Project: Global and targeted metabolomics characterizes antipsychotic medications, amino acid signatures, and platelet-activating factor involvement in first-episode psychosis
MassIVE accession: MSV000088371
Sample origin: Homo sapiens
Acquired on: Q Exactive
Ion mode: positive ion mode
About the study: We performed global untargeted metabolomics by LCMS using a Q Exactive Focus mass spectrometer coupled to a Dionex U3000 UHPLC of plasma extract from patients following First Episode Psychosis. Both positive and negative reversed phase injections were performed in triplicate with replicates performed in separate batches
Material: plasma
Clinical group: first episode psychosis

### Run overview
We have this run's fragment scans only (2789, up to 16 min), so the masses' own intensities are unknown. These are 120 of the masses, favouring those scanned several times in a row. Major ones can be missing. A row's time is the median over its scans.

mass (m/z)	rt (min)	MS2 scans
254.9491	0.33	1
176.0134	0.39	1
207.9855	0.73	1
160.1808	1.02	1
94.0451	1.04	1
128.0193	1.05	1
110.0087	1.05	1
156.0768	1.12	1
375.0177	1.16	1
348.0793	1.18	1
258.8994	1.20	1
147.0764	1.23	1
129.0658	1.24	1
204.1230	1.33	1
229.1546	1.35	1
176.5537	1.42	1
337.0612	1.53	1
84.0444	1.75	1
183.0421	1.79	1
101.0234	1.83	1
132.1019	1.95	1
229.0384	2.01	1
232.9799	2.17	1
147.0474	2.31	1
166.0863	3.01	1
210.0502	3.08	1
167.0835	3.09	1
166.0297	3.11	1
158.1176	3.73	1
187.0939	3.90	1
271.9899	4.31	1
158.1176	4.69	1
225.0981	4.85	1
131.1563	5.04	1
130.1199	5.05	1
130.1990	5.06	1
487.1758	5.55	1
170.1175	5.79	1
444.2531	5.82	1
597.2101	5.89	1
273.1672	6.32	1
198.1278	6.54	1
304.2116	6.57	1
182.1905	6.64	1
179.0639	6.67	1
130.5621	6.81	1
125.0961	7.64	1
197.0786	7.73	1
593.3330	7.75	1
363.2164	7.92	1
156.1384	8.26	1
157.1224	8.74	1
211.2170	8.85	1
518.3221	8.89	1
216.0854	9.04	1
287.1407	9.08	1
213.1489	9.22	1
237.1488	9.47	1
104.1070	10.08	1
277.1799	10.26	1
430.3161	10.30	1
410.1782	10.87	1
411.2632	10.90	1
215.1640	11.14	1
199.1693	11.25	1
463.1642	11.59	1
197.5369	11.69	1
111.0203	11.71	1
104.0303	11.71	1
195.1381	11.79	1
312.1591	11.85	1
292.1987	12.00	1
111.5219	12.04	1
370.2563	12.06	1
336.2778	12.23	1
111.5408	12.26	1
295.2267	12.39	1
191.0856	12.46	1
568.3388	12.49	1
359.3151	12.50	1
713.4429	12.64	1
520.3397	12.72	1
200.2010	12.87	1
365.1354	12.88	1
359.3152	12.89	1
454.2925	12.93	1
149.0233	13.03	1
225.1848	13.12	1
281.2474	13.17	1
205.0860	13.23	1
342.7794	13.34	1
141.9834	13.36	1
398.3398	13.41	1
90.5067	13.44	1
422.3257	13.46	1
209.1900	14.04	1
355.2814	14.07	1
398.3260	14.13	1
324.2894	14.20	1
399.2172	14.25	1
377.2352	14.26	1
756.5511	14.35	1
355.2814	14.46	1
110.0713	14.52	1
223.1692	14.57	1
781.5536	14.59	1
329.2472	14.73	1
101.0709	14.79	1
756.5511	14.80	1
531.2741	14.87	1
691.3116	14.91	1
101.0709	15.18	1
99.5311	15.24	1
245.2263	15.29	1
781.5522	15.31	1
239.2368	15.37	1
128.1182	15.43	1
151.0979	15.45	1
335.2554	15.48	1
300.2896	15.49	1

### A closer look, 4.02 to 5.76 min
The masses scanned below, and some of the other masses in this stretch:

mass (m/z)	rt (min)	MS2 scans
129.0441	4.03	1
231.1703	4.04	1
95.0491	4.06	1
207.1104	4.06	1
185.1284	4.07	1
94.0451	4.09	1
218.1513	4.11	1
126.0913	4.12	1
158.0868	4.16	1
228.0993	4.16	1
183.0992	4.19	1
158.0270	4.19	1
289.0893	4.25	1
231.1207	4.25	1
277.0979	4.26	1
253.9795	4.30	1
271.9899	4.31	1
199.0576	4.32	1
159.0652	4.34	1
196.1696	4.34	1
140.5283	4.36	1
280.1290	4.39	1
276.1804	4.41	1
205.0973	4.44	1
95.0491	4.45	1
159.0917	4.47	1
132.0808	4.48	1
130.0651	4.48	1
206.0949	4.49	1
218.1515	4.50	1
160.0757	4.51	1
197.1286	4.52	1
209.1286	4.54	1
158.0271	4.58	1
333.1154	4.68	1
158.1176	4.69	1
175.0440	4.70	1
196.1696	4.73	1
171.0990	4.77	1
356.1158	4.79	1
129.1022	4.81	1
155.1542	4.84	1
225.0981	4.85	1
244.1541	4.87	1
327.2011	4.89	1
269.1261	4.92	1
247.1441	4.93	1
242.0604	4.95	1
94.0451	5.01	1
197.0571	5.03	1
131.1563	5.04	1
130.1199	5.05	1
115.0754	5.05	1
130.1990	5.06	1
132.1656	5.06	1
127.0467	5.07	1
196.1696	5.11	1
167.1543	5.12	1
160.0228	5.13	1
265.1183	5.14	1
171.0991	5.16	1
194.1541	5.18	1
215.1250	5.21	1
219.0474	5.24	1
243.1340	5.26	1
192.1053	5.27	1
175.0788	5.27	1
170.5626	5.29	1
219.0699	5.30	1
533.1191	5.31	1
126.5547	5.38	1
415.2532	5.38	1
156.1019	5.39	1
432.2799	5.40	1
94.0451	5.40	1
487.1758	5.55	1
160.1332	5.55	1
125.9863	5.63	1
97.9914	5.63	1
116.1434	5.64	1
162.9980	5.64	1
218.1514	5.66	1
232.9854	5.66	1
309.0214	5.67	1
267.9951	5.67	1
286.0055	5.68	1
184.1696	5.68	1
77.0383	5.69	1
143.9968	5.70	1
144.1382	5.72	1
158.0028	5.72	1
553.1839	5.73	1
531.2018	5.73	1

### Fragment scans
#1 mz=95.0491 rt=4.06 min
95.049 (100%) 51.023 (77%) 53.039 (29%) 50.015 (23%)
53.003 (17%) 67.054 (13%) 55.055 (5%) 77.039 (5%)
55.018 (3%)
Composition C6H7O+; not identified further. Confidence 1.00. Class: Phenols.
Peaks: m/z 50.015 C4H2+•; m/z 51.023 C4H3+ (C2H4O lost); m/z 53.003 C3HO+ (C3H6 lost); m/z 53.039 C4H5+ (C2H2O lost); m/z 55.018 C3H3O+ (C3H4 lost); m/z 67.054 C5H7+ (CO lost); m/z 77.039 C6H5+ (H2O lost); m/z 95.049 C6H7O+ precursor

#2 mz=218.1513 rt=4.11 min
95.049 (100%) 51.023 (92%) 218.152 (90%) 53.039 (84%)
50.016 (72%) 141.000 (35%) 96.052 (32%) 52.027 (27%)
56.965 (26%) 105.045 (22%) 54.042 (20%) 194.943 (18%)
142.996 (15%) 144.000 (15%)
Composition C12H21NNaO+; not identified further. This ion alone may not settle the call. Confidence 0.97.
Peaks: m/z 50.016 C4H2+•; m/z 51.023 C4H3+ (C8H18NNaO lost); m/z 53.039 C4H5+ (C8H16NNaO lost); m/z 95.049 C6H7O+ (C6H14NNa lost); m/z 218.152 C12H21NNaO+ precursor

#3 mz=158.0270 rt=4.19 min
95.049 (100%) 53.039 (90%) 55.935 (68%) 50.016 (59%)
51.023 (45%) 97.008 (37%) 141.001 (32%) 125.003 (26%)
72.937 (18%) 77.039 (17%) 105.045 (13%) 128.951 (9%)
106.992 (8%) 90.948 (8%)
Composition C6H8NO2S+; not identified further. Confidence 1.00. Class: Benzene and substituted derivatives.
Peaks: m/z 50.016 C4H2+•; m/z 51.023 C4H3+ (C2H5NO2S lost); m/z 53.039 C4H5+ (C2H3NO2S lost); m/z 77.039 C6H5+ (H3NO2S lost); m/z 95.049 C6H7O+ (HNOS lost); m/z 141.001 C6H5O2S+ (NH3 lost)

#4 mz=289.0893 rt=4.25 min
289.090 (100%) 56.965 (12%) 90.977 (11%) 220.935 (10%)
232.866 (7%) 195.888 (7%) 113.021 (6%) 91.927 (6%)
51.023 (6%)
Tentative composition C10H18NaO8+. This spectrum alone may not be enough to confirm it.

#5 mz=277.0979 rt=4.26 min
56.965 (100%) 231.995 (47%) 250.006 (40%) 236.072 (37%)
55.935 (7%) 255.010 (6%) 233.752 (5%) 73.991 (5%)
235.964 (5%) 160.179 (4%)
Reads as calcium adduct ion (CaC14H18N2Na+). Confidence 0.79.

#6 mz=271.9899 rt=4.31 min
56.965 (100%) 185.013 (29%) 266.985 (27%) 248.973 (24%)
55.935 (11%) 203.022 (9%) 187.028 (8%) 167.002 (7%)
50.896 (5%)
Reads as calcium adduct ion (CaC8H10NO5S+). Confidence 0.56.

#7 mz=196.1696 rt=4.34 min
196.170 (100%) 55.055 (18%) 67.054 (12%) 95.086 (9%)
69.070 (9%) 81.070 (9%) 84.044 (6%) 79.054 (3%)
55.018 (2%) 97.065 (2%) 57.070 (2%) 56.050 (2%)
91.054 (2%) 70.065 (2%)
Likely formula C12H21NO ([M+H]+, ion C12H22NO+). Confidence 0.74.
Chance of each structure for C12H21NO [M+H]+: 0.16 5-[(E)-oct-1-enyl]pyrrolidin-2-one, CCCCCCC=CC1CCC(=O)N1; 0.84 other
Peaks: m/z 55.018 C3H3O+ (C9H19N lost); m/z 55.055 C4H7+ (C8H15NO lost); m/z 56.050 C3H6N+ (C9H16O lost); m/z 57.070 C4H9+ (C8H13NO lost); m/z 67.054 C5H7+ (C7H15NO lost); m/z 69.070 C5H9+ (C7H13NO lost); m/z 70.065 C4H8N+ (C8H14O lost); m/z 79.054 C6H7+ (C6H15NO lost); m/z 81.070 C6H9+ (C6H13NO lost); m/z 84.044 C4H6NO+ (C8H16 lost); m/z 91.054 C7H7+; m/z 95.086 C7H11+ (C5H11NO lost); m/z 97.065 C6H9O+ (C6H13N lost); m/z 196.170 C12H22NO+ precursor

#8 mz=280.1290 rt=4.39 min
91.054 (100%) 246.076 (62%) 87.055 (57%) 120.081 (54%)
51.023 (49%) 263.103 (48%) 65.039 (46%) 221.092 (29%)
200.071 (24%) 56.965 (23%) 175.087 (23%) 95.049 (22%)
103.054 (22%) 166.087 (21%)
Tentatively asparaginyl-phenylalanine, NC(=O)CC(N)C(=O)NC(Cc1ccccc1)C(=O)O or a related isomer (C13H17N3O4, [M+H]+). Confidence 0.66. Class: Carboxylic acids and derivatives.
Peaks: m/z 51.023 C4H3+; m/z 65.039 C5H5+; m/z 87.055 C3H7N2O+ (C10H11NO3 lost); m/z 91.054 C7H7+ (C6H11N3O4 lost); m/z 95.049 C6H7O+ (C7H11N3O3 lost); m/z 103.054 C8H7+ (C5H11N3O4 lost); m/z 120.081 C8H10N+ (C5H8N2O4 lost); m/z 166.087 C9H12NO2+ (C4H6N2O2 lost); m/z 175.087 C10H11N2O+ (C3H7NO3 lost); m/z 200.071 C12H10NO2+; m/z 221.092 C11H13N2O3+ (C2H5NO lost); m/z 263.103 C13H15N2O4+ (NH3 lost)

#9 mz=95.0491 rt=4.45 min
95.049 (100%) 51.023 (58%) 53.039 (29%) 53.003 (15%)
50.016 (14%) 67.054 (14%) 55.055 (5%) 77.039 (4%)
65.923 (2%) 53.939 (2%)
Composition C6H7O+; not identified further. Confidence 1.00. Class: Phenols.
Peaks: m/z 50.016 C4H2+•; m/z 51.023 C4H3+ (C2H4O lost); m/z 53.003 C3HO+ (C3H6 lost); m/z 53.039 C4H5+ (C2H2O lost); m/z 67.054 C5H7+ (CO lost); m/z 77.039 C6H5+ (H2O lost); m/z 95.049 C6H7O+ precursor

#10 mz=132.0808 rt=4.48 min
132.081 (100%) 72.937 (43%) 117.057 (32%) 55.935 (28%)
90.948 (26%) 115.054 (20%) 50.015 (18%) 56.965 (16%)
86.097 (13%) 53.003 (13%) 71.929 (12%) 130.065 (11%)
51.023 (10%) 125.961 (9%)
Composition C9H10N+; not identified further.

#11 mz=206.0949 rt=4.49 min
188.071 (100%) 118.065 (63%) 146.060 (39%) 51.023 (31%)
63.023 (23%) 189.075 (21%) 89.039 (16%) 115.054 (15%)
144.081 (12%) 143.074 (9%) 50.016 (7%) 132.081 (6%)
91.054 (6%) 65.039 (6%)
Low-mass fragments fit 144.081 C10H10N+, 132.081 C9H10N+, 118.065 C8H8N+, 115.054 C9H7+, 91.054 C7H7+, 89.039 C7H5+, 65.039 C5H5+, 63.023 C5H3+, 51.023 C4H3+.

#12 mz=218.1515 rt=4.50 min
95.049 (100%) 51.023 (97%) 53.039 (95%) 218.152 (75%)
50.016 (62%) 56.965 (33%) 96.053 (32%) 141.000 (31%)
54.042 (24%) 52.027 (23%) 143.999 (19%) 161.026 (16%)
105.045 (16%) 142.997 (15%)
Composition C12H21NNaO+; not identified further. This ion alone may not settle the call. Confidence 0.97.
Peaks: m/z 50.016 C4H2+•; m/z 51.023 C4H3+ (C8H18NNaO lost); m/z 53.039 C4H5+ (C8H16NNaO lost); m/z 95.049 C6H7O+ (C6H14NNa lost); m/z 218.152 C12H21NNaO+ precursor

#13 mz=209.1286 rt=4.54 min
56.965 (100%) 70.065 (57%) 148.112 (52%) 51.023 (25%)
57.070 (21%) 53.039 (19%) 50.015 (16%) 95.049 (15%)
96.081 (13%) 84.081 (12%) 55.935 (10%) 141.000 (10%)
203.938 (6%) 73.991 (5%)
Low-mass fragments fit 148.112 C10H14N+, 96.081 C6H10N+, 95.049 C6H7O+, 84.081 C5H10N+, 70.065 C4H8N+, 57.070 C4H9+, 53.039 C4H5+, 51.023 C4H3+. Commonly read as 70.065 (proline immonium), though other structures fit.

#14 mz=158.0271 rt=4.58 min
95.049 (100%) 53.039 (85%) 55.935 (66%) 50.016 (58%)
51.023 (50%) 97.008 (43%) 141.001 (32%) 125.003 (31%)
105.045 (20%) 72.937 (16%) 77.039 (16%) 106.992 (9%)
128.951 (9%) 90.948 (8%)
Composition C6H8NO2S+; not identified further. Confidence 1.00. Class: Benzene and substituted derivatives.
Peaks: m/z 50.016 C4H2+•; m/z 51.023 C4H3+ (C2H5NO2S lost); m/z 53.039 C4H5+ (C2H3NO2S lost); m/z 77.039 C6H5+ (H3NO2S lost); m/z 95.049 C6H7O+ (HNOS lost); m/z 141.001 C6H5O2S+ (NH3 lost)

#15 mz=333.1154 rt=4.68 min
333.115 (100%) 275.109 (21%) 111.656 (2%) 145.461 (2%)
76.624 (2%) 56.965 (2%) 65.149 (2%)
Tentative composition C12H22NaO9+. A better scan would help confirm this. Confidence 0.86.
Peaks: m/z 275.109 C10H20NaO7+ (C2H2O2 lost); m/z 333.115 C12H22NaO9+ precursor

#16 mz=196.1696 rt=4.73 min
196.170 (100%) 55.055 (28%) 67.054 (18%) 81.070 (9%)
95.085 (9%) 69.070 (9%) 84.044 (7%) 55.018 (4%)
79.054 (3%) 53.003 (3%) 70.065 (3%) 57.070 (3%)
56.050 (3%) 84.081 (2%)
Likely formula C12H21NO ([M+H]+, ion C12H22NO+). Confidence 0.74.
Chance of each structure for C12H21NO [M+H]+: 0.16 5-[(E)-oct-1-enyl]pyrrolidin-2-one, CCCCCCC=CC1CCC(=O)N1; 0.84 other
Peaks: m/z 53.003 C3HO+ (C9H21N lost); m/z 55.018 C3H3O+ (C9H19N lost); m/z 55.055 C4H7+ (C8H15NO lost); m/z 56.050 C3H6N+ (C9H16O lost); m/z 57.070 C4H9+ (C8H13NO lost); m/z 67.054 C5H7+ (C7H15NO lost); m/z 69.070 C5H9+ (C7H13NO lost); m/z 70.065 C4H8N+ (C8H14O lost); m/z 79.054 C6H7+ (C6H15NO lost); m/z 81.070 C6H9+ (C6H13NO lost); m/z 84.044 C4H6NO+ (C8H16 lost); m/z 84.081 C5H10N+ (C7H12O lost); m/z 95.085 C7H11+ (C5H11NO lost); m/z 196.170 C12H22NO+ precursor

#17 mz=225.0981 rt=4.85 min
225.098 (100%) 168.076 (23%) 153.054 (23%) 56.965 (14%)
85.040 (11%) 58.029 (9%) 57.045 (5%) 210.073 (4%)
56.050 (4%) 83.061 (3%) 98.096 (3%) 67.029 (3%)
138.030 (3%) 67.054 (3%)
Tentatively Theacrine, Cn1c(=O)c2c(n(C)c1=O)n(C)c(=O)n2C (C9H12N4O3, [M+H]+). Confidence 0.70. Class: Imidazopyrimidines.
Chance of each structure for C9H12N4O3 [M+H]+: 0.70 Theacrine, Cn1c(=O)c2c(n(C)c1=O)n(C)c(=O)n2C; 0.30 other
Peaks: m/z 56.050 C3H6N+ (C6H7N3O3 lost); m/z 57.045 C2H5N2+ (C7H8N2O3 lost); m/z 58.029 C2H4NO+ (C7H9N3O2 lost); m/z 67.029 C3H3N2+ (C6H10N2O3 lost); m/z 67.054 C5H7+ (C4H6N4O3 lost); m/z 83.061 C4H7N2+ (C5H6N2O3 lost); m/z 85.040 C3H5N2O+ (C6H8N2O2 lost); m/z 98.096 C6H12N+ (C3HN3O3 lost); m/z 138.030 C5H4N3O2+ (C4H9NO lost); m/z 153.054 C6H7N3O2+•; m/z 168.076 C7H10N3O2+ (C2H3NO lost); m/z 225.098 C9H13N4O3+ precursor

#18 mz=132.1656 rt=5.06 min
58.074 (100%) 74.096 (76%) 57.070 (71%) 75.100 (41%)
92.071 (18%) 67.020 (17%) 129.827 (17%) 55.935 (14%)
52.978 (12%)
Unassigned.

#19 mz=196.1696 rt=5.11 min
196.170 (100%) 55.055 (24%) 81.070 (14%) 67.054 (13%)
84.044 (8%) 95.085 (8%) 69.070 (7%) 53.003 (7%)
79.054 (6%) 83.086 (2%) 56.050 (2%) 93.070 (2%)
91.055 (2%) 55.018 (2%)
Likely formula C12H21NO ([M+H]+, ion C12H22NO+). Confidence 0.74.
Chance of each structure for C12H21NO [M+H]+: 0.16 5-[(E)-oct-1-enyl]pyrrolidin-2-one, CCCCCCC=CC1CCC(=O)N1; 0.84 other
Peaks: m/z 53.003 C3HO+ (C9H21N lost); m/z 55.018 C3H3O+ (C9H19N lost); m/z 55.055 C4H7+ (C8H15NO lost); m/z 56.050 C3H6N+ (C9H16O lost); m/z 67.054 C5H7+ (C7H15NO lost); m/z 69.070 C5H9+ (C7H13NO lost); m/z 79.054 C6H7+ (C6H15NO lost); m/z 81.070 C6H9+ (C6H13NO lost); m/z 83.086 C6H11+ (C6H11NO lost); m/z 84.044 C4H6NO+ (C8H16 lost); m/z 91.055 C7H7+; m/z 93.070 C7H9+ (C5H13NO lost); m/z 95.085 C7H11+ (C5H11NO lost); m/z 196.170 C12H22NO+ precursor

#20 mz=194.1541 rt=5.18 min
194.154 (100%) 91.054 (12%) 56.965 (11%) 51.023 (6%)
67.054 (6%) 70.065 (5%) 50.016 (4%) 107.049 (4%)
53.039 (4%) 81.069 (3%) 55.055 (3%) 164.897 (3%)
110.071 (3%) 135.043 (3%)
Composition C12H20NO+; not identified further. Confidence 0.97.
Peaks: m/z 50.016 C4H2+•; m/z 51.023 C4H3+ (C8H17NO lost); m/z 53.039 C4H5+ (C8H15NO lost); m/z 55.055 C4H7+ (C8H13NO lost); m/z 67.054 C5H7+ (C7H13NO lost); m/z 70.065 C4H8N+ (C8H12O lost); m/z 81.069 C6H9+ (C6H11NO lost); m/z 91.054 C7H7+ (C5H13NO lost); m/z 107.049 C7H7O+ (C5H13N lost); m/z 194.154 C12H20NO+ precursor

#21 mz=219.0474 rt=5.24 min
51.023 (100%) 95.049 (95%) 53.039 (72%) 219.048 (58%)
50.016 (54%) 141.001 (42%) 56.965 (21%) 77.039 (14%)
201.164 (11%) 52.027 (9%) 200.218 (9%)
C12H10O2S, seen as [M+H]+; assigned to Diphenylsulfone, O=S(=O)(c1ccccc1)c1ccccc1. Confidence 0.92. Class: Benzene and substituted derivatives.
Chance of each structure for C12H10O2S [M+H]+: 0.92 Diphenylsulfone, O=S(=O)(c1ccccc1)c1ccccc1; 0.08 other
Peaks: m/z 50.016 C4H2+•; m/z 51.023 C4H3+ (C8H8O2S lost); m/z 53.039 C4H5+ (C8H6O2S lost); m/z 77.039 C6H5+ phenyl; m/z 95.049 C6H7O+ (C6H4OS lost); m/z 141.001 C6H5O2S+ from *S(=O)(=O)c1ccccc1; m/z 219.048 C12H11O2S+ precursor

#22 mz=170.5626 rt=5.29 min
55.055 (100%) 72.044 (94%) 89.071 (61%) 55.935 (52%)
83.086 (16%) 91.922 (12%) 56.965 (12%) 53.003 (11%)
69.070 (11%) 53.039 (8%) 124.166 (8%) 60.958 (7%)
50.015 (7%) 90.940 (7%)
Not annotated.

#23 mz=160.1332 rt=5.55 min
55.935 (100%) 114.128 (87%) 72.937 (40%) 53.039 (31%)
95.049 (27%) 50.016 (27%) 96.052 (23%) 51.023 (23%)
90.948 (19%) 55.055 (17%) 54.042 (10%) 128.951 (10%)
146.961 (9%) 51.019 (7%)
Composition C8H18NO2+; not identified further. Much of the strong signal is not assigned to this ion.

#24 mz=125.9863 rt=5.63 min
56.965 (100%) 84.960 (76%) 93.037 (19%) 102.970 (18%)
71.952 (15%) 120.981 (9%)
Likely inorganic or metal-containing ion. Confidence 0.80.

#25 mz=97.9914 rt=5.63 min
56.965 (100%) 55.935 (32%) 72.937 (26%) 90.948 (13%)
Likely inorganic or metal-containing ion. Confidence 0.80.

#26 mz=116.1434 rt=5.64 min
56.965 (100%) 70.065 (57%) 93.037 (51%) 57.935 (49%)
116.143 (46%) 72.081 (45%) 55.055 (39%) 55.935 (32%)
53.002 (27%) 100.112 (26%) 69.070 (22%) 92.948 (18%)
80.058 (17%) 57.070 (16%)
Tentative composition C7H18N+. This spectrum alone may not be enough to confirm it. Much of the strong signal is not assigned to this ion.

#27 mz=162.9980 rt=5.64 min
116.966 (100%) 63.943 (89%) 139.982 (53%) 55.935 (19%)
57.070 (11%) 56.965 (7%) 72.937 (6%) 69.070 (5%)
Likely inorganic or metal-containing ion. Confidence 0.80.

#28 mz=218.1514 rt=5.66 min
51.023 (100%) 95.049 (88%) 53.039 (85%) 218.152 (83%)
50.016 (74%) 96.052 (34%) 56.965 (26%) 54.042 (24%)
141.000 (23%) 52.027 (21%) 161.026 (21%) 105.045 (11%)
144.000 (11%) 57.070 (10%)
Likely formula C12H21NO ([M+Na]+, ion C12H21NNaO+). This ion alone may not settle the call. Confidence 0.70.
Peaks: m/z 50.016 C4H2+•; m/z 51.023 C4H3+ (C8H18NNaO lost); m/z 53.039 C4H5+ (C8H16NNaO lost); m/z 57.070 C4H9+ (C8H12NNaO lost); m/z 95.049 C6H7O+ (C6H14NNa lost); m/z 218.152 C12H21NNaO+ precursor

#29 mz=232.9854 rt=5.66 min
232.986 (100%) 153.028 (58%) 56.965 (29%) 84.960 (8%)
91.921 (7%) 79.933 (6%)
Likely inorganic or metal-containing ion. Confidence 0.65.

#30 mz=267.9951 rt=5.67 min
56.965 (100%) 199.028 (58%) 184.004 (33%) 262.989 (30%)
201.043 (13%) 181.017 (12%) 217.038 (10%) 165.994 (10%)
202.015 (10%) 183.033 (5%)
Reads as calcium adduct ion (CaC9H10NO4S+). Confidence 0.78.

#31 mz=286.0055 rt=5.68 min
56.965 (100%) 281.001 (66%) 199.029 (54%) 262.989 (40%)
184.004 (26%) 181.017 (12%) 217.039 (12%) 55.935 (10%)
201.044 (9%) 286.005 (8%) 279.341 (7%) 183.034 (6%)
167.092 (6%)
Reads as calcium adduct ion (CaC9H12NO5S+). Confidence 0.69.

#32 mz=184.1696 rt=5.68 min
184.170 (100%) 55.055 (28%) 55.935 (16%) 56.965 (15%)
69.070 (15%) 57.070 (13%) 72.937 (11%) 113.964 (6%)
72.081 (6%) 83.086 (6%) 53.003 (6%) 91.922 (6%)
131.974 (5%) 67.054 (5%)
Likely formula C11H21NO ([M+H]+, ion C11H22NO+). Confidence 0.72.
Chance of each structure: 0.12 azacyclododecan-2-one, O=C1CCCCCCCCCCN1 as [M+H]+; 0.04 11-aminoundecanoicacid, NCCCCCCCCCCC(=O)O as [M+H-H2O]+; 0.84 other
Peaks: m/z 53.003 C3HO+; m/z 55.055 C4H7+ (C7H15NO lost); m/z 57.070 C4H9+ (C7H13NO lost); m/z 67.054 C5H7+ (C6H15NO lost); m/z 69.070 C5H9+ (C6H13NO lost); m/z 72.081 C4H10N+ (C7H12O lost); m/z 83.086 C6H11+ (C5H11NO lost); m/z 184.170 C11H22NO+ precursor

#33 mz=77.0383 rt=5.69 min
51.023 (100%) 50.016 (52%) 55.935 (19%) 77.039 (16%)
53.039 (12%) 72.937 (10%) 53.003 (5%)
Tentative composition C6H5+. Confidence 0.67.
Peaks: m/z 50.016 C4H2+•; m/z 51.023 C4H3+ (C2H2 lost); m/z 77.039 C6H5+ precursor

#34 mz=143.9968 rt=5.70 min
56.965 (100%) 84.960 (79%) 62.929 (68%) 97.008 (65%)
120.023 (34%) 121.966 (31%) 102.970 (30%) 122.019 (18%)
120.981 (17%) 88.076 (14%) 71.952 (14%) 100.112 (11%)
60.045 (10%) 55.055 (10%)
No confident match or formula.

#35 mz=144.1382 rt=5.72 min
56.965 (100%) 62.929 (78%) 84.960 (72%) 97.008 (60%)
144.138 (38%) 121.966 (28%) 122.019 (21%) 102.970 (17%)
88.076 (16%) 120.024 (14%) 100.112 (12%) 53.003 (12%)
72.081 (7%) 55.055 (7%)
Likely formula C8H17NO ([M+H]+, ion C8H18NO+). Much of the strong signal is not assigned to this ion.

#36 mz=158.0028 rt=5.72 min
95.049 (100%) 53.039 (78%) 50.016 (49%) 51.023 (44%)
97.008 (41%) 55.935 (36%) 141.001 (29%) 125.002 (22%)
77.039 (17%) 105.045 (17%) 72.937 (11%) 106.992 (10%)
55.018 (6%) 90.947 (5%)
Low-mass fragments fit 55.018 C3H3O+.

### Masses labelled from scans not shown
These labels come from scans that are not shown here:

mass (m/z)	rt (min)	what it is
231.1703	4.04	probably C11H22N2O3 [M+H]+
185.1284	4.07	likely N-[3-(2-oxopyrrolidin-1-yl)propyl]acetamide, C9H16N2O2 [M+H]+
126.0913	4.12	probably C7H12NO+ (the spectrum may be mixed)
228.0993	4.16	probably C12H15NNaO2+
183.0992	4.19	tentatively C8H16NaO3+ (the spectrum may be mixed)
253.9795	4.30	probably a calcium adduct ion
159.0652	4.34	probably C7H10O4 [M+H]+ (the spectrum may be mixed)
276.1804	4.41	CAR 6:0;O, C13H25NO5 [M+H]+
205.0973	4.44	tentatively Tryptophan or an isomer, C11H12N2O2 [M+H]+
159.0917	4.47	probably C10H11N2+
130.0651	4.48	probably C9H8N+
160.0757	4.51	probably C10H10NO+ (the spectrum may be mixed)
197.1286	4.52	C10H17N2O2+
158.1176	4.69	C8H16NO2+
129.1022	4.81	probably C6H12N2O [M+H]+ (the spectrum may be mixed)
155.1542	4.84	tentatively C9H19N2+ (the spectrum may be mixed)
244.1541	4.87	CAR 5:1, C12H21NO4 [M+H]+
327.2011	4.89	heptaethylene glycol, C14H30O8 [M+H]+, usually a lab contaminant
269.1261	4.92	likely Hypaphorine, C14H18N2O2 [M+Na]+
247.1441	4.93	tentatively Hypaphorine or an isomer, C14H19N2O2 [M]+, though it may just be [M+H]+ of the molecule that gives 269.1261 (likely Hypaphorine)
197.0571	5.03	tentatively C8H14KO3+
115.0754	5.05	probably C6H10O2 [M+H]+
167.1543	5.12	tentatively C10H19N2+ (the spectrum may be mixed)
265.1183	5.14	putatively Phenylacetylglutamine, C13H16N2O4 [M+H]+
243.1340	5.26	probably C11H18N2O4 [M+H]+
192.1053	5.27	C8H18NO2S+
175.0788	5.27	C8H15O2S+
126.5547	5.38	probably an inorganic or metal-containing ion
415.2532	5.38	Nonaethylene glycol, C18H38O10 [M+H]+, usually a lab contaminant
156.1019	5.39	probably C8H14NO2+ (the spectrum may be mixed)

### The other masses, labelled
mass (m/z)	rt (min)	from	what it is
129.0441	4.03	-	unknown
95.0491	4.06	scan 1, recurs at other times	C6H7O+ (perhaps background, or a peak's tail)
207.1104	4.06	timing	probably [M+Na]+ of the molecule that gives 185.1284 (likely N-[3-(2-oxopyrrolidin-1-yl)propyl]acetamide)
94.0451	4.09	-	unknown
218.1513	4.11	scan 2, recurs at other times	probably C12H21NNaO+ (perhaps background, or a peak's tail)
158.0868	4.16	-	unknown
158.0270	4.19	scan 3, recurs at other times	C6H8NO2S+ (perhaps background, or a peak's tail)
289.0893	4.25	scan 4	tentatively C10H18NaO8+
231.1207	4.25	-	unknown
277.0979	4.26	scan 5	probably a calcium adduct ion
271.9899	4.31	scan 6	probably a calcium adduct ion
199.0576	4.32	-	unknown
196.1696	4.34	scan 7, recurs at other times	probably C12H21NO [M+H]+ (perhaps background, or a peak's tail)
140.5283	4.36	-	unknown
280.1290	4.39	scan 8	tentatively asparaginyl-phenylalanine or an isomer, C13H17N3O4 [M+H]+
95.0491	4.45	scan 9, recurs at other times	C6H7O+ (perhaps background, or a peak's tail)
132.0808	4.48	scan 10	probably C9H10N+
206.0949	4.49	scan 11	unknown
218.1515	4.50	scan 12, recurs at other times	probably C12H21NNaO+ (perhaps background, or a peak's tail)
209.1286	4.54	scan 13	unknown
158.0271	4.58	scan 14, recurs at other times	C6H8NO2S+ (perhaps background, or a peak's tail)
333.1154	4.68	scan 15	tentatively C12H22NaO9+
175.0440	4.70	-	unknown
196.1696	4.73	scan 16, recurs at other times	probably C12H21NO [M+H]+ (perhaps background, or a peak's tail)
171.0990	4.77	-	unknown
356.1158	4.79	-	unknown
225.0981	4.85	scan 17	tentatively Theacrine, C9H12N4O3 [M+H]+
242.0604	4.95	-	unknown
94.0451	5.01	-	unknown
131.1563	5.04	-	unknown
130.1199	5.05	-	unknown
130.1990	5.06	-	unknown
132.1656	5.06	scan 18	unknown
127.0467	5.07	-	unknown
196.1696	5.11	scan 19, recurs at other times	probably C12H21NO [M+H]+ (perhaps background, or a peak's tail)
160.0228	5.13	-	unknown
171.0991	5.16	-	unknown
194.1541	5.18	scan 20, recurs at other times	C12H20NO+ (perhaps background, or a peak's tail)
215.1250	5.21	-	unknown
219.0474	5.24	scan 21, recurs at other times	Diphenylsulfone, C12H10O2S [M+H]+, usually a lab contaminant (perhaps background, or a peak's tail)
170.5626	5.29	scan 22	unknown
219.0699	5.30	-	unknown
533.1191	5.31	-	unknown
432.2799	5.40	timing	probably [M+NH4]+ of the molecule that gives 415.2532 (Nonaethylene glycol), usually a lab contaminant
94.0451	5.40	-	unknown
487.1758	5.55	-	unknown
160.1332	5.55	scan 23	probably C8H18NO2+ (the spectrum may be mixed)
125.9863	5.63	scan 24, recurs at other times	probably an inorganic or metal-containing ion (perhaps background, or a peak's tail)
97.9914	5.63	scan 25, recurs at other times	probably an inorganic or metal-containing ion (perhaps background, or a peak's tail)
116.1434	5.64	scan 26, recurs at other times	tentatively C7H18N+ (the spectrum may be mixed) (perhaps background, or a peak's tail)
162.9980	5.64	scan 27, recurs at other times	probably an inorganic or metal-containing ion (perhaps background, or a peak's tail)
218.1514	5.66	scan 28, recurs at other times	probably C12H21NO [M+Na]+ (perhaps background, or a peak's tail)
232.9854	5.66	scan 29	probably an inorganic or metal-containing ion
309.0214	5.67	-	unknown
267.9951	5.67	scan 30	probably a calcium adduct ion
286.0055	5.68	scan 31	probably a calcium adduct ion
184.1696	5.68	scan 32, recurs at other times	probably C11H21NO [M+H]+ (perhaps background, or a peak's tail)
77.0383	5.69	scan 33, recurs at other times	tentatively C6H5+ (perhaps background, or a peak's tail)
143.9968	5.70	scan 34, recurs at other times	unknown (perhaps background, or a peak's tail)
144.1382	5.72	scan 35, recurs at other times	probably C8H17NO [M+H]+ (the spectrum may be mixed) (perhaps background, or a peak's tail)
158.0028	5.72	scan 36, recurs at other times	unknown (perhaps background, or a peak's tail)
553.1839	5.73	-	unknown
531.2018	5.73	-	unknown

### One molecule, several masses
- At 4.07 min, 2 masses probably come from one molecule, likely N-[3-(2-oxopyrrolidin-1-yl)propyl]acetamide (C9H16N2O2): 185.1284 [M+H]+ and 207.1104 [M+Na]+.
- At 5.38 min, 2 masses probably come from one molecule, Nonaethylene glycol (C18H38O10), usually a lab contaminant: 415.2532 [M+H]+ and 432.2799 [M+NH4]+.